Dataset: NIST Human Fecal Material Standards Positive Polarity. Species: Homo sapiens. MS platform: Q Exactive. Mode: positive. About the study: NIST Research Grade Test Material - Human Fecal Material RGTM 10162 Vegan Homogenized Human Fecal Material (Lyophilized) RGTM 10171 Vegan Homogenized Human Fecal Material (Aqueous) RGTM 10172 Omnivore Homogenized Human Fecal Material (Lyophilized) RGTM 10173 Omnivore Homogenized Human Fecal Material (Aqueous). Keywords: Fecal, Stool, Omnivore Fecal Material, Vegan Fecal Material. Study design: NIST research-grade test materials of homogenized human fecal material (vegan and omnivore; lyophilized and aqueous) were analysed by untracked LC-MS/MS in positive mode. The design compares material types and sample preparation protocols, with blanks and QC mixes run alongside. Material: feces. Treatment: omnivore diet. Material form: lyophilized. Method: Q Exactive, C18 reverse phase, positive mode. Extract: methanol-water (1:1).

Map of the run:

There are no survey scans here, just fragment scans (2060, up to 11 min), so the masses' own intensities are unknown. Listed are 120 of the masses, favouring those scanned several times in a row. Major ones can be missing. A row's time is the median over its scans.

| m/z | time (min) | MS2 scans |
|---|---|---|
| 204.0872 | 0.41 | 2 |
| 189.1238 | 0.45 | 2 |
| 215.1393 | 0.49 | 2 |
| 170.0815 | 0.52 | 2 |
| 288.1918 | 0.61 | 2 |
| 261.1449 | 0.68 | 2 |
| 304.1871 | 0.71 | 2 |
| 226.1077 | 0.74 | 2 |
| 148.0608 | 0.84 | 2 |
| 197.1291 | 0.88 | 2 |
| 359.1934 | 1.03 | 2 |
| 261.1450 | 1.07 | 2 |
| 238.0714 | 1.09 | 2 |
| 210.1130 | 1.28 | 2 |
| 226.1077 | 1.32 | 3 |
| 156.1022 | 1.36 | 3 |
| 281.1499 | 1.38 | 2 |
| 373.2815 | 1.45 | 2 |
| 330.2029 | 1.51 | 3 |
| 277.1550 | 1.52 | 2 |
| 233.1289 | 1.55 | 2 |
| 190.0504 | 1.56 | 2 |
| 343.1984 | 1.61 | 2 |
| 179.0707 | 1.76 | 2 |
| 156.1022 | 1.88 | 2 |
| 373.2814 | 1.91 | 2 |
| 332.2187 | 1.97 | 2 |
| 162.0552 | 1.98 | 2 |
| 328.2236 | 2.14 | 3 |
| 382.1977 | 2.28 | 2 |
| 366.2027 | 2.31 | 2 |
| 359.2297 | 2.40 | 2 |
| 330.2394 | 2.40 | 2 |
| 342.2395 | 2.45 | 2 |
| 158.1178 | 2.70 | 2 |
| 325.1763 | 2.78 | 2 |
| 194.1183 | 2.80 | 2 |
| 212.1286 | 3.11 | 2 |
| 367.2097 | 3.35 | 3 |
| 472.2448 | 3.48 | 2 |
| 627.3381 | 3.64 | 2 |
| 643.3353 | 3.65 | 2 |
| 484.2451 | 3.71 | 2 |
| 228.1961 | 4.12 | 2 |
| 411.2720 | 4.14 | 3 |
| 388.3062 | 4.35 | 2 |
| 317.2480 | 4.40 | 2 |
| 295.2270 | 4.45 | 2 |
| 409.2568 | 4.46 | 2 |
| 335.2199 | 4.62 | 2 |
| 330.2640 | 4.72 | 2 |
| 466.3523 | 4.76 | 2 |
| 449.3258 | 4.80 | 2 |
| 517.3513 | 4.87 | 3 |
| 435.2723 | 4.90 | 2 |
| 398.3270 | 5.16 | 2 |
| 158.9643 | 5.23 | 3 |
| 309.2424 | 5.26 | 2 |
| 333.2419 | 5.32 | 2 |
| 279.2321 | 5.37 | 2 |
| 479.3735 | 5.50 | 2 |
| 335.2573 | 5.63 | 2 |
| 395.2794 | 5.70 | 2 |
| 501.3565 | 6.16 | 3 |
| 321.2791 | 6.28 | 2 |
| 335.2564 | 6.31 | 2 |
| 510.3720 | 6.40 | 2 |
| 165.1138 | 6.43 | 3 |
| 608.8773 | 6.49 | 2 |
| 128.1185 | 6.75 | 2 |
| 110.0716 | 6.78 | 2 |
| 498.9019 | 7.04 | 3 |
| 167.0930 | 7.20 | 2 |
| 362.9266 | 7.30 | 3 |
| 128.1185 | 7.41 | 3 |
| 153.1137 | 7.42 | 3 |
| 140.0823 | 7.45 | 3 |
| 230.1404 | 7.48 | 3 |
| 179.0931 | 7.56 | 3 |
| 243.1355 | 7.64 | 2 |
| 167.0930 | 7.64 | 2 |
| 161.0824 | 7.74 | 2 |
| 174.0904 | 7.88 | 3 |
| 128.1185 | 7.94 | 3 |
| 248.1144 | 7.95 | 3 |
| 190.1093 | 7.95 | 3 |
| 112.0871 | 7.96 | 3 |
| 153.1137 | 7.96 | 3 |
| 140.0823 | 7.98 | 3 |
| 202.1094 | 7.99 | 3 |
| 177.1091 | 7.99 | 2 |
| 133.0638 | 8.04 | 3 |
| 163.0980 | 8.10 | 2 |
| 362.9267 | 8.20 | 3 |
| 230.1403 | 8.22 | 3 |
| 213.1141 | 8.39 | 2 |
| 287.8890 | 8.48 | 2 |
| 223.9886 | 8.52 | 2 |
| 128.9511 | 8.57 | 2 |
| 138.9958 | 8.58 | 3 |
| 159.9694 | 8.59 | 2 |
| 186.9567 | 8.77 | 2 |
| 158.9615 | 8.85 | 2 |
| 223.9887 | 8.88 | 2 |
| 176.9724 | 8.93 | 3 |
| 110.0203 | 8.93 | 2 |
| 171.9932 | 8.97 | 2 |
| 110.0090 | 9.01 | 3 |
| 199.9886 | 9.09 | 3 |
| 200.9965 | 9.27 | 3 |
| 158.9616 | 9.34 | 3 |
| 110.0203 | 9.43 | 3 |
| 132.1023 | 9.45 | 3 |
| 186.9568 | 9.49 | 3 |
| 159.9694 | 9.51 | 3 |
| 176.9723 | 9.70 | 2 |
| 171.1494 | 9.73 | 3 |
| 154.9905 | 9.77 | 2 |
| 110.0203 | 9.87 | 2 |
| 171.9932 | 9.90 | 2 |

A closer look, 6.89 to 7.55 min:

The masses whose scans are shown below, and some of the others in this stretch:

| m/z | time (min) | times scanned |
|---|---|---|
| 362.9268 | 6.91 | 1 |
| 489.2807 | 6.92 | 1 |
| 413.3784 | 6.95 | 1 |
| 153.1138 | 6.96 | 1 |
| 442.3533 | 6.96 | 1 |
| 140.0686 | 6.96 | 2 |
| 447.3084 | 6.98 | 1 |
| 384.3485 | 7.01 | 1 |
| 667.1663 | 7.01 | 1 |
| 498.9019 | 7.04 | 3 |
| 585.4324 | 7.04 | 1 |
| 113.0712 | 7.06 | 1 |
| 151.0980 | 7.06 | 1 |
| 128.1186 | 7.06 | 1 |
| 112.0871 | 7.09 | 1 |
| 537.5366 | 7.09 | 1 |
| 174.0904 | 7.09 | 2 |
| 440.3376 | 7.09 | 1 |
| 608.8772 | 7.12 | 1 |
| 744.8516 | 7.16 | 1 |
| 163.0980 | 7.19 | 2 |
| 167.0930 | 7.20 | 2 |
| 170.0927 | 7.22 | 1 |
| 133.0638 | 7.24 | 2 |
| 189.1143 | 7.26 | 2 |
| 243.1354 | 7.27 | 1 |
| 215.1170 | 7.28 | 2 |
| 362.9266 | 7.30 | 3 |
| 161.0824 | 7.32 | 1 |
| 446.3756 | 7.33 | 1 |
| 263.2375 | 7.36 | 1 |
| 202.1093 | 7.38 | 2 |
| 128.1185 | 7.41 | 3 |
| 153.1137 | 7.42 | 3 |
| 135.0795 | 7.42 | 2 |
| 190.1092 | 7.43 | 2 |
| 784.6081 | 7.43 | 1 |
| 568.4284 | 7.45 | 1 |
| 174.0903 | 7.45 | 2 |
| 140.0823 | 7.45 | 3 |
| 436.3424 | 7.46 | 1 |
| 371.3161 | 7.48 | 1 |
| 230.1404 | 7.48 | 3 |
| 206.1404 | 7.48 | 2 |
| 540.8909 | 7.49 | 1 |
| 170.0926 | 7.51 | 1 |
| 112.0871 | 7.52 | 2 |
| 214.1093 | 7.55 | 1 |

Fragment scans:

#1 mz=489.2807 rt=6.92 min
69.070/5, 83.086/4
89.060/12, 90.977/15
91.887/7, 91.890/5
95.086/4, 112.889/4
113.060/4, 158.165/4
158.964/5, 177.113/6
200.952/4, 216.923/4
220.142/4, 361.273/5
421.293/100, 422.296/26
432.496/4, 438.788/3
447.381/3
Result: By mass alone: 89.060 C4H9O2+, 69.070 C5H9+. Tentative formulas, best first: C23H41N2O9+ 0.09. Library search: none.

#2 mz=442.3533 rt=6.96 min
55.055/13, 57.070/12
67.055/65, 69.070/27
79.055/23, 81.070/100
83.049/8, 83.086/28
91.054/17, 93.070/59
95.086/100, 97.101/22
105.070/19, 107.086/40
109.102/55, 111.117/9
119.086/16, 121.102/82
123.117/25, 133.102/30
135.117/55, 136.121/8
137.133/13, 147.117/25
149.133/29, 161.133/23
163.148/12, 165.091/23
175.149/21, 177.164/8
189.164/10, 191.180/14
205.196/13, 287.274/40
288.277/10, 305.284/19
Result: Ion formula C25H48NO5+; adduct and structure open. (p = 0.98).
Peak assignments:
- m/z 55.055 C4H7+
- m/z 57.070 C4H9+
- m/z 67.055 C5H7+
- m/z 69.070 C5H9+
- m/z 79.055 C6H7+
- m/z 81.070 C6H9+
- m/z 83.049 C5H7O+
- m/z 83.086 C6H11+
- m/z 91.054 C7H7+
- m/z 93.070 C7H9+
- m/z 95.086 C7H11+
- m/z 97.101 C7H13+
- m/z 105.070 C8H9+
- m/z 107.086 C8H11+
- m/z 109.102 C8H13+
- m/z 111.117 C8H15+
- m/z 119.086 C9H11+
- m/z 121.102 C9H13+
- m/z 123.117 C9H15+
- m/z 133.102 C10H13+
- m/z 135.117 C10H15+
- m/z 137.133 C10H17+
- m/z 147.117 C11H15+
- m/z 149.133 C11H17+
- m/z 161.133 C12H17+
- m/z 163.148 C12H19+
- m/z 165.091 C10H13O2+
- m/z 175.149 C13H19+
- m/z 177.164 C13H21+
- m/z 189.164 C14H21+
- m/z 191.180 C14H23+
- m/z 205.196 C15H25+
- m/z 305.284 C21H37O+

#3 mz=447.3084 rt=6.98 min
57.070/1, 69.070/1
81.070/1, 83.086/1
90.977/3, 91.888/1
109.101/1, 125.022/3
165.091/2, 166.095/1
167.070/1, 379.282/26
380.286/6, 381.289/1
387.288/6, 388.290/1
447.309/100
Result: Ion C25H44NaO5+, likely [M+Na]+ of C25H44O5; structure open. Another ion of the same compound would help confirm this. (p = 0.91).
Peak assignments:
- m/z 81.070 C6H9+
- m/z 125.022 C4H6NaO3+
- m/z 165.091 C10H13O2+
- m/z 379.282 C21H40NaO4+
- m/z 387.288 C23H40NaO3+
- m/z 447.309 C25H44NaO5+ (precursor)

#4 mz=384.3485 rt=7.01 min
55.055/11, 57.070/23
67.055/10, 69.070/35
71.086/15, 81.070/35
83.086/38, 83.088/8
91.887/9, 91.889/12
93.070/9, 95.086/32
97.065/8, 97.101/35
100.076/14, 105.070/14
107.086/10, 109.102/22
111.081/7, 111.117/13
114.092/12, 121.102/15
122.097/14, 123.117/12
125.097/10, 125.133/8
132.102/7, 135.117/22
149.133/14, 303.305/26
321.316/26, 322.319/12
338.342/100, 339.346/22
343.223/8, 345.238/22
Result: Ion C23H46NO3+, likely [M+H]+ of C23H45NO3; structure open. (p = 0.96).
Peak assignments:
- m/z 55.055 C4H7+
- m/z 57.070 C4H9+
- m/z 67.055 C5H7+
- m/z 69.070 C5H9+
- m/z 71.086 C5H11+
- m/z 81.070 C6H9+
- m/z 83.086 C6H11+
- m/z 93.070 C7H9+
- m/z 95.086 C7H11+
- m/z 97.065 C6H9O+
- m/z 97.101 C7H13+
- m/z 100.076 C5H10NO+
- m/z 105.070 C8H9+
- m/z 107.086 C8H11+
- m/z 109.102 C8H13+
- m/z 111.081 C7H11O+
- m/z 111.117 C8H15+
- m/z 114.092 C6H12NO+
- m/z 121.102 C9H13+
- m/z 122.097 C8H12N+
- m/z 123.117 C9H15+
- m/z 125.097 C8H13O+
- m/z 125.133 C9H17+
- m/z 132.102 C6H14NO2+
- m/z 135.117 C10H15+
- m/z 149.133 C11H17+
- m/z 303.305 C22H39+
- m/z 321.316 C22H41O+
- m/z 338.342 C22H44NO+

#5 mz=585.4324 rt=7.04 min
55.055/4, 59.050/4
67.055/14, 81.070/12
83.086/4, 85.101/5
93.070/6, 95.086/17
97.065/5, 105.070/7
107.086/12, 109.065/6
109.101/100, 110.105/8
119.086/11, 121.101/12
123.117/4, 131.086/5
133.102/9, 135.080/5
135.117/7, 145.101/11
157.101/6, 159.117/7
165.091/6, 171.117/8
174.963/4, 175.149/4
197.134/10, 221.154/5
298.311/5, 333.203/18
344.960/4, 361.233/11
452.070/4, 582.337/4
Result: Tentatively Antheraxanthin, CC(C=CC=C(C)C=CC1=C(C)CC(O)CC1(C)C)=CC=CC=C(C)C=CC=C(C)C=CC12OC1(C)CC(O)CC2(C)C or a related isomer (C40H56O3, [M+H]+). (p = 0.60). Likely class: Prenol lipids.
Peak assignments:
- m/z 55.055 C4H7+
- m/z 67.055 C5H7+
- m/z 81.070 C6H9+
- m/z 85.101 C6H13+
- m/z 93.070 C7H9+
- m/z 95.086 C7H11+
- m/z 97.065 C6H9O+
- m/z 105.070 C8H9+
- m/z 107.086 C8H11+
- m/z 109.065 C7H9O+
- m/z 109.101 C8H13+
- m/z 119.086 C9H11+
- m/z 121.101 C9H13+
- m/z 131.086 C10H11+
- m/z 133.102 C10H13+
- m/z 135.080 C9H11O+
- m/z 135.117 C10H15+
- m/z 145.101 C11H13+
- m/z 157.101 C12H13+
- m/z 159.117 C12H15+
- m/z 165.091 C10H13O2+
- m/z 171.117 C13H15+
- m/z 197.134 C15H17+
- m/z 221.154 C14H21O2+

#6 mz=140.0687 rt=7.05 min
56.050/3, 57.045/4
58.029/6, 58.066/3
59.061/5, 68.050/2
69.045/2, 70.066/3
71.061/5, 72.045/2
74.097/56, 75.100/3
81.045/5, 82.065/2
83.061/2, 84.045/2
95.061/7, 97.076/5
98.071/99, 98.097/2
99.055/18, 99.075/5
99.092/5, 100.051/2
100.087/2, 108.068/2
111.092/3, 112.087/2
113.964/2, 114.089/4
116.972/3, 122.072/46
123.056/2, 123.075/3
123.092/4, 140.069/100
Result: By mass alone: 99.055 C4H7N2O+, 98.071 C4H8N3+, 95.061 C5H7N2+, 59.061 C2H7N2+, 58.029 C2H4NO+. Formula: undetermined. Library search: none.

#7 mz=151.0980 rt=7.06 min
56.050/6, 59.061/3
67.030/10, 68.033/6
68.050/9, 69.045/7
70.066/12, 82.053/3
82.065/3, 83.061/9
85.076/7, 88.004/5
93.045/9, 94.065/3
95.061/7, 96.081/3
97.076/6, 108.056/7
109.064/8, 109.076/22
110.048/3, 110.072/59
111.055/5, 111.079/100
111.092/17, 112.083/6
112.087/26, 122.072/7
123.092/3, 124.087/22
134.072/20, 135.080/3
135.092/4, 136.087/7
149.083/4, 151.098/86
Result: Ion formula C7H11N4+; adduct and structure open. (p = 0.99).
Peak assignments:
- m/z 56.050 C3H6N+
- m/z 67.030 C3H3N2+
- m/z 68.050 C4H6N+
- m/z 69.045 C3H5N2+
- m/z 70.066 C4H8N+
- m/z 83.061 C4H7N2+
- m/z 85.076 C4H9N2+
- m/z 93.045 C5H5N2+
- m/z 95.061 C5H7N2+
- m/z 97.076 C5H9N2+
- m/z 108.056 C5H6N3+
- m/z 109.076 C6H9N2+
- m/z 110.072 C5H8N3+
- m/z 111.092 C6H11N2+
- m/z 112.087 C5H10N3+
- m/z 122.072 C6H8N3+
- m/z 124.087 C6H10N3+
- m/z 134.072 C7H8N3+
- m/z 151.098 C7H11N4+ (precursor)

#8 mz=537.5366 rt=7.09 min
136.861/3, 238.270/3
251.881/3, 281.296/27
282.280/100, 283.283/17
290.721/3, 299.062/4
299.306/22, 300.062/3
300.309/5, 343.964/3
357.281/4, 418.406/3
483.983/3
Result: Best ion formula, uncertain: C34H69N2O2+. This spectrum alone may not be enough to confirm it. (p = 0.77).
Peak assignments:
- m/z 281.296 C18H37N2+
- m/z 282.280 C18H36NO+
- m/z 299.306 C18H39N2O+
Possible structures for C34H68N2O2 [M+H]+ (probability):
- N-[2-(hexadecanoylamino)ethyl]hexadecanamide, CCCCCCCCCCCCCCCC(=O)NCCNC(=O)CCCCCCCCCCCCCCC 48%
- other 52%

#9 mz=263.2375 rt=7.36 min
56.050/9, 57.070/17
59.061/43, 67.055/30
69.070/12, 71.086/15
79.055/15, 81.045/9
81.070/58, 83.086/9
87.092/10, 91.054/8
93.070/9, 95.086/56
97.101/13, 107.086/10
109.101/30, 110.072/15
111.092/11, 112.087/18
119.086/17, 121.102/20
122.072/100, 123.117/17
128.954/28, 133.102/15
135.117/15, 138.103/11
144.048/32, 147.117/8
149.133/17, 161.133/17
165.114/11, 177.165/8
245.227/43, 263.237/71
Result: Ion formula C18H31O+; adduct and structure open. (p = 1.00).
Peak assignments:
- m/z 57.070 C4H9+
- m/z 67.055 C5H7+
- m/z 69.070 C5H9+
- m/z 71.086 C5H11+
- m/z 79.055 C6H7+
- m/z 81.070 C6H9+
- m/z 83.086 C6H11+
- m/z 91.054 C7H7+
- m/z 93.070 C7H9+
- m/z 95.086 C7H11+
- m/z 97.101 C7H13+
- m/z 107.086 C8H11+
- m/z 109.101 C8H13+
- m/z 119.086 C9H11+
- m/z 121.102 C9H13+
- m/z 123.117 C9H15+
- m/z 133.102 C10H13+
- m/z 135.117 C10H15+
- m/z 147.117 C11H15+
- m/z 149.133 C11H17+
- m/z 161.133 C12H17+
- m/z 177.165 C13H21+
- m/z 245.227 C18H29+
- m/z 263.237 C18H31O+ (precursor)

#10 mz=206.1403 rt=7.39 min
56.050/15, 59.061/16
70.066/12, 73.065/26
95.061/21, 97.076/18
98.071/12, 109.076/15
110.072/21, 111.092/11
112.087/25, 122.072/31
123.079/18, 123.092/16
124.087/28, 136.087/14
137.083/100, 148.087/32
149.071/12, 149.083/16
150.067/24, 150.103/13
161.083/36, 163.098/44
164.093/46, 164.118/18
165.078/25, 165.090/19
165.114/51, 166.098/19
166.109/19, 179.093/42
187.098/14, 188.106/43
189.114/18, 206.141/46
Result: Best ion formula, uncertain: C10H16N5+. (p = 0.68).
Peak assignments:
- m/z 56.050 C3H6N+
- m/z 59.061 C2H7N2+
- m/z 70.066 C4H8N+
- m/z 95.061 C5H7N2+
- m/z 97.076 C5H9N2+
- m/z 98.071 C4H8N3+
- m/z 109.076 C6H9N2+
- m/z 110.072 C5H8N3+
- m/z 111.092 C6H11N2+
- m/z 112.087 C5H10N3+
- m/z 122.072 C6H8N3+
- m/z 123.079 C6H9N3+•
- m/z 123.092 C7H11N2+
- m/z 124.087 C6H10N3+
- m/z 136.087 C7H10N3+
- m/z 137.083 C6H9N4+
- m/z 148.087 C8H10N3+
- m/z 149.083 C7H9N4+
- m/z 150.103 C8H12N3+
- m/z 161.083 C8H9N4+
- m/z 163.098 C8H11N4+
- m/z 164.093 C7H10N5+
- m/z 164.118 C9H14N3+
- m/z 165.114 C8H13N4+
- m/z 166.109 C7H12N5+
- m/z 188.106 C10H12N4+•
- m/z 189.114 C10H13N4+
- m/z 206.141 C10H16N5+ (precursor)

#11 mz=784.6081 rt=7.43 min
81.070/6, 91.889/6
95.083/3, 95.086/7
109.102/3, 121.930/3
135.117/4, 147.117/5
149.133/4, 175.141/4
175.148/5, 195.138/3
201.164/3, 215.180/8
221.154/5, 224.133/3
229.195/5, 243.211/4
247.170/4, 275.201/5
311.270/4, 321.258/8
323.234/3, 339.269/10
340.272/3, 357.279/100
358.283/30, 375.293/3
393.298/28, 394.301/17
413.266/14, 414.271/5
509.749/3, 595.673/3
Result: By mass alone: 147.117 C11H15+, 95.086 C7H11+, 81.070 C6H9+. Formula: undetermined. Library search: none.

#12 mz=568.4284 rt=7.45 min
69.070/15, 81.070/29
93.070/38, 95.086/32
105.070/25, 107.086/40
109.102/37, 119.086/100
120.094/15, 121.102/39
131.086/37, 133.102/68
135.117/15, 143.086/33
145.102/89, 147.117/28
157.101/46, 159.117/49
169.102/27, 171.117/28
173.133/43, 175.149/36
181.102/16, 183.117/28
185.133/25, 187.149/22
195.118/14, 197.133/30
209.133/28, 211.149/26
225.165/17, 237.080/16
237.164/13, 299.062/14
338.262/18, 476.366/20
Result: By mass alone: 173.133 C13H17+, 171.117 C13H15+, 169.102 C13H13+, 159.117 C12H15+, 157.101 C12H13+, 147.117 C11H15+, 145.102 C11H13+, 143.086 C11H11+, 135.117 C10H15+, 133.102 C10H13+, 131.086 C10H11+, 121.102 C9H13+, 119.086 C9H11+, 109.102 C8H13+, 107.086 C8H11+, 105.070 C8H9+, 95.086 C7H11+, 93.070 C7H9+, 81.070 C6H9+, 69.070 C5H9+. Tentative formulas, best first: C36H59NO2P+ 0.19. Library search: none.

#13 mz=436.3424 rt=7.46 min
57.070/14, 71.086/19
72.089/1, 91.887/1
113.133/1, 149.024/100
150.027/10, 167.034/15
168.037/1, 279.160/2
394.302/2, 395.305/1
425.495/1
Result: Ion C26H46NO4+, likely [M+NH4]+ of C26H42O4; structure open. (p = 0.92). Likely class: Benzene and substituted derivatives.
Peak assignments:
- m/z 57.070 C4H9+
- m/z 71.086 C5H11+
- m/z 149.024 C8H5O3+
- m/z 167.034 C8H7O4+
Possible structures for C26H42O4 [M+NH4]+ (probability):
- Dinonyl phthalate, CCCCCCCCCOC(=O)c1ccccc1C(=O)OCCCCCCCCC 11%
- Octyl decyl phthalate, CCCCCCCCCCOC(=O)c1ccccc1C(=O)OCCCCCCCC 5%
- 1-O-heptyl 2-O-undecyl benzene-1,2-dicarboxylate, CCCCCCCCCCCOC(=O)c1ccccc1C(=O)OCCCCCCC 4%
- bis(2-ethylheptyl) benzene-1,2-dicarboxylate, CCCCCC(CC)COC(=O)c1ccccc1C(=O)OCC(CC)CCCCC 3%
- other 77%

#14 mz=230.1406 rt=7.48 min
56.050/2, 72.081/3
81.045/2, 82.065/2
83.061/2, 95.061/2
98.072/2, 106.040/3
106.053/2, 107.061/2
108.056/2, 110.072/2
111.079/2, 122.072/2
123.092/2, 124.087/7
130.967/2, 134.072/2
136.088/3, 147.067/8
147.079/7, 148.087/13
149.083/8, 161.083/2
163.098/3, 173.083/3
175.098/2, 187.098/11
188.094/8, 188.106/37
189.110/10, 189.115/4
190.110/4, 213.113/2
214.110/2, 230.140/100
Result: Ion C12H16N5+, likely [M+H]+ of C12H15N5; structure open. A better scan would help confirm this. (p = 0.77).
Peak assignments:
- m/z 56.050 C3H6N+
- m/z 72.081 C4H10N+
- m/z 81.045 C4H5N2+
- m/z 82.065 C5H8N+
- m/z 83.061 C4H7N2+
- m/z 95.061 C5H7N2+
- m/z 98.072 C4H8N3+
- m/z 106.040 C5H4N3+
- m/z 107.061 C6H7N2+
- m/z 108.056 C5H6N3+
- m/z 110.072 C5H8N3+
- m/z 122.072 C6H8N3+
- m/z 123.092 C7H11N2+
- m/z 124.087 C6H10N3+
- m/z 134.072 C7H8N3+
- m/z 136.088 C7H10N3+
- m/z 147.067 C7H7N4+
- m/z 147.079 C8H9N3+•
- m/z 148.087 C8H10N3+
- m/z 149.083 C7H9N4+
- m/z 161.083 C8H9N4+
- m/z 163.098 C8H11N4+
- m/z 173.083 C9H9N4+
- m/z 175.098 C9H11N4+
- m/z 187.098 C10H11N4+
- m/z 188.094 C9H10N5+
- m/z 188.106 C10H12N4+•
- m/z 190.110 C9H12N5+
- m/z 213.113 C12H13N4+
- m/z 214.110 C11H12N5+
- m/z 230.140 C12H16N5+ (precursor)

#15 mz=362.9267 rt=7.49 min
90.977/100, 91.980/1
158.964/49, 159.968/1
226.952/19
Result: Likely salt cluster ion. (p = 0.80)

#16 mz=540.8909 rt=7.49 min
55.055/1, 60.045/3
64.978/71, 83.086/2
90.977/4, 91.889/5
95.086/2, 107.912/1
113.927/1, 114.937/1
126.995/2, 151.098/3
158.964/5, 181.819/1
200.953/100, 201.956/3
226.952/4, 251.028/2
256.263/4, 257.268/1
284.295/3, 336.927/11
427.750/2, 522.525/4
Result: Likely inorganic or metal-containing ion. (p = 0.80)

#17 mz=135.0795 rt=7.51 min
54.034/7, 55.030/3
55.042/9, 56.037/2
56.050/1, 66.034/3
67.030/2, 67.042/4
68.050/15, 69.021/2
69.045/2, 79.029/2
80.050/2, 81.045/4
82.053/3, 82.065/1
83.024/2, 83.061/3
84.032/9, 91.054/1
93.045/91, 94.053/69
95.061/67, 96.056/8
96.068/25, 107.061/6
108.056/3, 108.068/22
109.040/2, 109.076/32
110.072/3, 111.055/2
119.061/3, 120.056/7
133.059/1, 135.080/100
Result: Losses from the precursor: HCN to 108.068. By mass alone: 120.056 C6H6N3+, 107.061 C6H7N2+, 96.056 C4H6N3+, 95.061 C5H7N2+, 93.045 C5H5N2+, 68.050 C4H6N+. Formula: undetermined. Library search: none.

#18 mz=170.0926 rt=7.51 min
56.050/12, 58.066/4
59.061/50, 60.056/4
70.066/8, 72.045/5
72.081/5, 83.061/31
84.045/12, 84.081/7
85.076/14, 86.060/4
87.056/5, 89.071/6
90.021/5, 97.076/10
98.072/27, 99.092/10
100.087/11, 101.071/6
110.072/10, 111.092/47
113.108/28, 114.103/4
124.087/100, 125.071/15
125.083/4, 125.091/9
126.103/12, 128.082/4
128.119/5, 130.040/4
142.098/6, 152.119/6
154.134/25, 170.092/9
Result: Ion C7H12N3O2+, likely [M+H]+ of C7H11N3O2; structure open. (p = 0.78).
Peak assignments:
- m/z 56.050 C3H6N+
- m/z 58.066 C3H8N+
- m/z 59.061 C2H7N2+
- m/z 70.066 C4H8N+
- m/z 72.045 C3H6NO+
- m/z 72.081 C4H10N+
- m/z 83.061 C4H7N2+
- m/z 84.045 C4H6NO+
- m/z 84.081 C5H10N+
- m/z 85.076 C4H9N2+
- m/z 87.056 C3H7N2O+
- m/z 89.071 C3H9N2O+
- m/z 97.076 C5H9N2+
- m/z 98.072 C4H8N3+
- m/z 99.092 C5H11N2+
- m/z 100.087 C4H10N3+
- m/z 101.071 C4H9N2O+
- m/z 110.072 C5H8N3+
- m/z 111.092 C6H11N2+
- m/z 124.087 C6H10N3+
- m/z 125.071 C6H9N2O+
- m/z 126.103 C6H12N3+
- m/z 142.098 C6H12N3O+
- m/z 170.092 C7H12N3O2+ (precursor)
Possible structures (probability):
- 1-Methyl-L-histidine, Cn1cnc(CC(N)C(=O)O)c1 as [M+H]+ 6%
- 3-methylhistidine, C[n+]1c[nH]cc1CC(N)C(=O)O as [M+H]+ 6%
- 2-(1H-imidazol-5-ylmethylamino)propanoic acid, CC(NCc1cnc[nH]1)C(=O)O as [M+H]+ 4%
- other 84%

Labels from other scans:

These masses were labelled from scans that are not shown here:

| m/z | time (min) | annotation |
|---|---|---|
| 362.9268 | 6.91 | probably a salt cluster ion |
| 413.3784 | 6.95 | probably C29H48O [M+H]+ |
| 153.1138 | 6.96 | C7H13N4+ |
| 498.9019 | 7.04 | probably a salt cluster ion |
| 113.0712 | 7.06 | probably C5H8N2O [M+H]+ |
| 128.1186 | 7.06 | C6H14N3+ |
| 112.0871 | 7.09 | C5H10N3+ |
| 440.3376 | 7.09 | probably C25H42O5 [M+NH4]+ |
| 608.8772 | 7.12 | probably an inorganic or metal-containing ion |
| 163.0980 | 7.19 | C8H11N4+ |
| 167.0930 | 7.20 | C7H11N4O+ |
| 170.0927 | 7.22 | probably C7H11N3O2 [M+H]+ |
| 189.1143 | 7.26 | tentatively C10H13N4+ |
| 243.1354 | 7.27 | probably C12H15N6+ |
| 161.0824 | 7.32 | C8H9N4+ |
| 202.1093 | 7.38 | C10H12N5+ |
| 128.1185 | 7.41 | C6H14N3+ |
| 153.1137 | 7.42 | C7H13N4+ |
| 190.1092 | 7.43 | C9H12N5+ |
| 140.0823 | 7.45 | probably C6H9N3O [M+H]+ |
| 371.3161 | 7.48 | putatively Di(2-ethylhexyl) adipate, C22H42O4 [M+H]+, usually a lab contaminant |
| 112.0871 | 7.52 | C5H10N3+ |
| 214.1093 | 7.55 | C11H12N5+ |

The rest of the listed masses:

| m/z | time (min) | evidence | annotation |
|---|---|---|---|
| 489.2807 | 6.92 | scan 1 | unlabelled |
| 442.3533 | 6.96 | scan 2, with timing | probably [M+NH4]+ of the molecule that gives 447.3084 (C25H44O5) |
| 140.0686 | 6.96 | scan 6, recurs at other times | unlabelled (perhaps background, or a peak's tail) |
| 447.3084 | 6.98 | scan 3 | probably C25H44O5 [M+Na]+ |
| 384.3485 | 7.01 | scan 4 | probably C23H45NO3 [M+H]+ |
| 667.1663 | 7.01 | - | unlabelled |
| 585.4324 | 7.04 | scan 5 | tentatively Antheraxanthin or an isomer, C40H56O3 [M+H]+ |
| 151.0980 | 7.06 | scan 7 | C7H11N4+ |
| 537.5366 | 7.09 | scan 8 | tentatively C34H69N2O2+ |
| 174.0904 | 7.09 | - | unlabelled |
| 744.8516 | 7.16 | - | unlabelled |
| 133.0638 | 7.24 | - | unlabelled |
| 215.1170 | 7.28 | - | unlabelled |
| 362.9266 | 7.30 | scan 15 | probably a salt cluster ion |
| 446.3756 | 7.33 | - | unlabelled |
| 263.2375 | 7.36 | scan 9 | C18H31O+ |
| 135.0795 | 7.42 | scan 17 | unlabelled |
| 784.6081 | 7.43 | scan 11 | unlabelled |
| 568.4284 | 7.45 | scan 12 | unlabelled |
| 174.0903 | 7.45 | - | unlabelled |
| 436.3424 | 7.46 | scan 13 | probably C26H42O4 [M+NH4]+ |
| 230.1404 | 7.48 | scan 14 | probably C12H15N5 [M+H]+ |
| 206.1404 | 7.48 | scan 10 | tentatively C10H16N5+ |
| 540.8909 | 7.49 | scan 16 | probably an inorganic or metal-containing ion |
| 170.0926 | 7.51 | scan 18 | probably C7H11N3O2 [M+H]+ |

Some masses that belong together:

- At 6.98 min, 2 masses probably come from one molecule, C25H44O5: 447.3084 [M+Na]+ and 442.3533 [M+NH4]+.